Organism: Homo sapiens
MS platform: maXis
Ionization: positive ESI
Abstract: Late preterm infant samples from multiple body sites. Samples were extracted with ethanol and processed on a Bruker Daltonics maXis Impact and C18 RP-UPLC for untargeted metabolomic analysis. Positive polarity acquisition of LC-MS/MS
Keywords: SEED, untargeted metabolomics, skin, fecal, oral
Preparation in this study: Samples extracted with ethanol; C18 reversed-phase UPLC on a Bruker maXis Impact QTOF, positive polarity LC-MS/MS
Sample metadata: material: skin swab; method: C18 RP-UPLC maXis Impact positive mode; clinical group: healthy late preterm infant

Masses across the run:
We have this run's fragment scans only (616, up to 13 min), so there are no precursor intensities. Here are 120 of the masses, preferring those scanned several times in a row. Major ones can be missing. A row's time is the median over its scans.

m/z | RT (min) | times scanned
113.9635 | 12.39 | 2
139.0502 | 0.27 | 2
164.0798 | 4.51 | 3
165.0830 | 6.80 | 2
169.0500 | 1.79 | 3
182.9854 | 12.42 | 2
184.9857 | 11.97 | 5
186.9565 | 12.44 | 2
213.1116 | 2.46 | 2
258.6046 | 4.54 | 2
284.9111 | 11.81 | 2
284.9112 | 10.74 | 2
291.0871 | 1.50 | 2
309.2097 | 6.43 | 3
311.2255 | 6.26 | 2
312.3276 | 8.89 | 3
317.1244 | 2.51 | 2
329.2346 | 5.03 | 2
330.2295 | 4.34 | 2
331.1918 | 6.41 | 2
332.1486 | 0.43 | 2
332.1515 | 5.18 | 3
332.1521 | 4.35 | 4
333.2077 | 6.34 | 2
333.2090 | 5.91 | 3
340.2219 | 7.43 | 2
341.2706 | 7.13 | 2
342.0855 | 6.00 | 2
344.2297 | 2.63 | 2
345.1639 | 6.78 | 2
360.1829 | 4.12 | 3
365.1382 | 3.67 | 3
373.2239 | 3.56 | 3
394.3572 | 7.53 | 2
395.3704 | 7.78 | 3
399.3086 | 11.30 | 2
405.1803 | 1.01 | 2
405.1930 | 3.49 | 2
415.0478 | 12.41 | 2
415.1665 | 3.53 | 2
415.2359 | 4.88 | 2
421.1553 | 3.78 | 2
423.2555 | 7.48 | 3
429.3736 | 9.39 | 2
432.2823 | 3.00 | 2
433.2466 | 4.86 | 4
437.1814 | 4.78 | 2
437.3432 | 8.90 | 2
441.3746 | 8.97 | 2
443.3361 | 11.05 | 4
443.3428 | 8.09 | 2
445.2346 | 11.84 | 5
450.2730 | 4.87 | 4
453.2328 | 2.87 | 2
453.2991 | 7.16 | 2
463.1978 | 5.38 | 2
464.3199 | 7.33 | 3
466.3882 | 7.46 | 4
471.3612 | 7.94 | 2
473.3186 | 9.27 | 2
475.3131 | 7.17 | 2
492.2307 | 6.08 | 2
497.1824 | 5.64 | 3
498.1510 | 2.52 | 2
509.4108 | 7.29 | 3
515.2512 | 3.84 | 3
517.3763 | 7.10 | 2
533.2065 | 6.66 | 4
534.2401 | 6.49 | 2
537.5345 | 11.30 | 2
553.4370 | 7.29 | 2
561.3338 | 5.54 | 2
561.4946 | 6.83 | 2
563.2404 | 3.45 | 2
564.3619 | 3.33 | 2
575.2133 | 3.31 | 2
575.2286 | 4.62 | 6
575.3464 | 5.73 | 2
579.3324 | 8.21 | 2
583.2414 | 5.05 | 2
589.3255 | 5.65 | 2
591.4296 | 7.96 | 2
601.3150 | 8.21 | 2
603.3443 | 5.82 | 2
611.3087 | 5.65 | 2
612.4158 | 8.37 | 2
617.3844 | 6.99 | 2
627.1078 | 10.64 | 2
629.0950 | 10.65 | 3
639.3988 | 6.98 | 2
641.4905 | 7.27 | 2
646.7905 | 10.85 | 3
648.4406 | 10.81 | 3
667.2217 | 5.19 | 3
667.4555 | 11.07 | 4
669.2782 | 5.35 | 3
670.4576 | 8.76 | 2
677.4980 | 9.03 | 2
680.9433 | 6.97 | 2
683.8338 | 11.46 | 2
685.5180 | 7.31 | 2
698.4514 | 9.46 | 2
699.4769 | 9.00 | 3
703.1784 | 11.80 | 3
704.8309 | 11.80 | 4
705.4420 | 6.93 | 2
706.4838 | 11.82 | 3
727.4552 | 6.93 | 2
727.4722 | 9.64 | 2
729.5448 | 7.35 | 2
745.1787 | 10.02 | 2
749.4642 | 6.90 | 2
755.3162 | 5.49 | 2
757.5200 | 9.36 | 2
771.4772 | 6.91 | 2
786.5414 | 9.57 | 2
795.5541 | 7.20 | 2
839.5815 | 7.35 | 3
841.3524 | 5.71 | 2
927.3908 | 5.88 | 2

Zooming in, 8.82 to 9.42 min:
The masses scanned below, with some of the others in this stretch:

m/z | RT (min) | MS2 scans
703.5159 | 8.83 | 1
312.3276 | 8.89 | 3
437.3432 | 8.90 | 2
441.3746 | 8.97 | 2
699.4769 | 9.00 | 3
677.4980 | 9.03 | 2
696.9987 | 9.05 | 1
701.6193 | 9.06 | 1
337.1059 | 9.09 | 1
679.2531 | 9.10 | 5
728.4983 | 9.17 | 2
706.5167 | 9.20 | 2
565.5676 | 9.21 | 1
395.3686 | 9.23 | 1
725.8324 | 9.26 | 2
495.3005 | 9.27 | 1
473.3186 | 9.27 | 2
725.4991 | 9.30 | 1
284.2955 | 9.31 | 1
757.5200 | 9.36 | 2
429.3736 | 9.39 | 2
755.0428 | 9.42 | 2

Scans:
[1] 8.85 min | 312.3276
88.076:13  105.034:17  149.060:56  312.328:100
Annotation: Composition C20H42NO+; not identified further. A better scan would help confirm this.

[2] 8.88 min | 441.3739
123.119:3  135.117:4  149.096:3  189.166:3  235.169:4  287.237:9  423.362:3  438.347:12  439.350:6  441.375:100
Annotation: Likely formula C30H48O2 ([M+H]+, ion C30H49O2+). A better scan would help confirm this. (p = 0.71).
Candidates for C30H48O2 [M+H]+, with the chance of each:
11-oxo-alpha-amyrin, CC1CCC2(C)CCC3(C)C(=CC(=O)C4C5(C)CCC(O)C(C)(C)C5CCC43C)C2C1C: 12%
11-oxo-beta-amyrin, CC1(C)CCC2(C)CCC3(C)C(=CC(=O)C4C5(C)CCC(O)C(C)(C)C5CCC43C)C2C1: 10%
none of these: 78%
Peak formulas, by exact mass:
123.119 C9H15+
135.117 C10H15+
149.096 C10H13O+
189.166 C14H21+
235.169 C15H23O2+
287.237 C20H31O+
423.362 C30H47O+ loss of H2O
441.375 precursor

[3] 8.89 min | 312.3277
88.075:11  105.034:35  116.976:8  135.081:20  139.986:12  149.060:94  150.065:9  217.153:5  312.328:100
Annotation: Composition C20H42NO+; not identified further. A better scan would help confirm this.

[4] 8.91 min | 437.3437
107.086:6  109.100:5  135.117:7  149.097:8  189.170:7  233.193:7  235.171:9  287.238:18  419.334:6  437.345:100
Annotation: Composition C30H45O2+; not identified further. (p = 0.98).
Candidates for C30H44O2 [M+H]+, with the chance of each:
CC1CCC2(C)CCC3(C)C(=CC(=O)C4C5(C)C=CC(=O)C(C)(C)C5CCC43C)C2C1C (in silico): 7%
CC1(C)CCC2(C)CCC3(C)C(=CC(=O)C4C5(C)C=CC(=O)C(C)(C)C5CCC43C)C2C1 (in silico): 6%
none of these: 87%
Peak formulas, by exact mass:
107.086 C8H11+
109.100 C8H13+
135.117 C10H15+
149.097 C10H13O+
233.193 C16H25O+
235.171 C15H23O2+
287.238 C20H31O+
419.334 C30H43O+ loss of H2O
437.345 precursor

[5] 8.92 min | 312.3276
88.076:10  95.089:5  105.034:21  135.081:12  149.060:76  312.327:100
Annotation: Composition C20H42NO+; not identified further. A better scan would help confirm this.

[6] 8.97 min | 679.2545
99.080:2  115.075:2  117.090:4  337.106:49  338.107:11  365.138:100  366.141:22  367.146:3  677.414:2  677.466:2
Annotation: Tentative formulas, best first: C40H39O10+ 0.32.

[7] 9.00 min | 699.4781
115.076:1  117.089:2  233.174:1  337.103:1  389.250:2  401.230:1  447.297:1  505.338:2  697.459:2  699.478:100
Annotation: Ion formula probably C38H69NO8P+. What was isolated is the M+1 isotope of that ion.

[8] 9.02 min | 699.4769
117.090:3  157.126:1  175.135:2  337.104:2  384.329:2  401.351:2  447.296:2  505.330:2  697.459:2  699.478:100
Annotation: Tentatively the lipid PC 30:4 (C38H68NO8P, [M+H]+). What was isolated is the M+1 isotope of that ion. (p = 0.50)

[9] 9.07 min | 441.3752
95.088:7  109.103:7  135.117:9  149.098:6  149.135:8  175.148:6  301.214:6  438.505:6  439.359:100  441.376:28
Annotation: Likely formula C30H48O2 ([M+H]+, ion C30H49O2+).

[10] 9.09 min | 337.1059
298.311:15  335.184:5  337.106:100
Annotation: Ion formula probably C18H18NaO5+. A better scan would help confirm this.

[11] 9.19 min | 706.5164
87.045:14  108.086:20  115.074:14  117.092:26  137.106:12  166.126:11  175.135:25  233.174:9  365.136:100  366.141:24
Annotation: Ion formula probably C41H73NO6P+. This ion alone may not settle the call.

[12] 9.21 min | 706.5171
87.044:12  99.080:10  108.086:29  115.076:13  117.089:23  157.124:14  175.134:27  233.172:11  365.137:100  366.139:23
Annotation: Ion formula probably C41H73NO6P+. This ion alone may not settle the call.

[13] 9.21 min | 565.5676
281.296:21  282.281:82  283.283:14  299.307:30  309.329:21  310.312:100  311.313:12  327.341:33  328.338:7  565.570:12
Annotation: [M+H]+ of C36H72N2O2; probably N-[2-(hexadecanoylamino)ethyl]octadecanamide, CCCCCCCCCCCCCCCCCC(=O)NCCNC(=O)CCCCCCCCCCCCCCC or a near isomer. (p = 0.73). Class: Fatty Acyls.
Peak formulas, by exact mass:
281.296 C18H37N2+
282.281 C18H36NO+
299.307 C18H39N2O+
309.329 C20H41N2+
310.312 C20H40NO+
327.341 C20H43N2O+
565.570 precursor

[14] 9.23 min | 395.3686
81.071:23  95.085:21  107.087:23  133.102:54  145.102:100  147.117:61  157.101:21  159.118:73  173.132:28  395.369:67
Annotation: Likely formula C29H50O2 ([M+H-2H2O]+, ion C29H47+). (p = 0.90).
Peak formulas, by exact mass:
81.071 C6H9+
95.085 C7H11+
107.087 C8H11+
133.102 C10H13+
145.102 C11H13+
147.117 C11H15+
157.101 C12H13+
159.118 C12H15+
173.132 C13H17+
395.369 precursor

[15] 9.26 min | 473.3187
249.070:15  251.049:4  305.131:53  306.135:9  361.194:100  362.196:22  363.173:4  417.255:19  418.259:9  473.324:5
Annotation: Likely formula C29H45O3P ([M+H]+, ion C29H46O3P+). (p = 0.94).
Candidates for C29H45O3P [M+H]+, with the chance of each:
CC(C)(C)c1ccc(OP(C)(=O)Oc2ccc(C(C)(C)C)cc2C(C)(C)C)c(C(C)(C)C)c1: 25%
bis(2,4-ditert-butylphenyl) methyl phosphite, COP(Oc1ccc(C(C)(C)C)cc1C(C)(C)C)Oc1ccc(C(C)(C)C)cc1C(C)(C)C: 14%
Cc1cc(C(C)(C)C)c(OP(O)Oc2ccc(C(C)(C)C)cc2C(C)(C)C)c(C(C)(C)C)c1: 11%
none of these: 50%
Peak formulas, by exact mass:
305.131 C17H22O3P+
361.194 C21H30O3P+
417.255 C25H38O3P+ loss of C4H8
473.324 precursor

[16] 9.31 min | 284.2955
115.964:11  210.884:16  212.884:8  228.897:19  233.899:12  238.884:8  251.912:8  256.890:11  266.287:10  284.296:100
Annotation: Likely inorganic or metal-containing ion. (p = 0.80)

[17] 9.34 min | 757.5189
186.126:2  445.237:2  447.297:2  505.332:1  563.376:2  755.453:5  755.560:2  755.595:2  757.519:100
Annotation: Ion formula probably C43H75NaO7P+. This ion alone may not settle the call.

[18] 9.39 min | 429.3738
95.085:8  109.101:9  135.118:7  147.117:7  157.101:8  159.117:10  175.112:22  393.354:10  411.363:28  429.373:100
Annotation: [M+H]+ of C29H48O2; a weak lead is CCC(CCC(C)C1CCC2C3C(=O)C=C4CC(O)CCC4(C)C3CCC12C)C(C)C or something close to it. (p = 0.50).
Candidates for C29H48O2 [M+H]+, with the chance of each:
CCC(CCC(C)C1CCC2C3C(=O)C=C4CC(O)CCC4(C)C3CCC12C)C(C)C: 24%
6alpha-hydroxystigmast-4-en-3-one, CCC(CCC(C)C1CCC2C3CC(O)C4=CC(=O)CCC4(C)C3CCC12C)C(C)C: 10%
CCC(CCC(C)C1CCC2C3C(C=O)=C4CC(O)CCC4(C)C3CCC12C)C(C)C: 5%
none of these: 61%
Peak formulas, by exact mass:
95.085 C7H11+
109.101 C8H13+
135.118 C10H15+
147.117 C11H15+
157.101 C12H13+
159.117 C12H15+
175.112 C12H15O+
393.354 C29H45+ loss of 2 H2O
411.363 C29H47O+ loss of H2O
429.373 precursor

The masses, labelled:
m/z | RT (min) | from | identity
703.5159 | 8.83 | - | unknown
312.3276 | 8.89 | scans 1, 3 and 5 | probably C20H42NO+
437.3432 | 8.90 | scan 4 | C30H45O2+
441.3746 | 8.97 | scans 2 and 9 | probably C30H48O2 [M+H]+
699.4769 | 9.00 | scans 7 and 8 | perhaps an isotope peak of C38H69NO8P+
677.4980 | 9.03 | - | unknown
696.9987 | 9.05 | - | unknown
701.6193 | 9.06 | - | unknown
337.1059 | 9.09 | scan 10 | tentatively C18H18NaO5+
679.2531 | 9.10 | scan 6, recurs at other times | unknown (perhaps background, or a peak's tail)
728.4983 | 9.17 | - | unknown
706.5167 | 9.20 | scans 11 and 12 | tentatively C41H73NO6P+
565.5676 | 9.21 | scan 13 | likely N-[2-(hexadecanoylamino)ethyl]octadecanamide or an isomer, C36H72N2O2 [M+H]+, usually a lab contaminant
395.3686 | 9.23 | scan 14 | probably C29H50O2 [M+H-2H2O]+
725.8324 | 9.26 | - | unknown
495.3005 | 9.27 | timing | probably [M+Na]+ of the molecule that gives 473.3186 (C29H45O3P)
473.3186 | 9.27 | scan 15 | probably C29H45O3P [M+H]+
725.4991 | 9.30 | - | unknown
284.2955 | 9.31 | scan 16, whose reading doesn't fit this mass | unknown
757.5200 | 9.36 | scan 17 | tentatively C43H75NaO7P+
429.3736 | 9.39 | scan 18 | tentatively CCC(CCC(C)C1CCC2C3C(=O)C=C4CC(O)CCC4(C)C3CCC12C)C(C)C or an isomer, C29H48O2 [M+H]+
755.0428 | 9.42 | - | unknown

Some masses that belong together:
- At 9.27 min, 2 masses probably come from one molecule, C29H45O3P: 473.3186 [M+H]+ and 495.3005 [M+Na]+.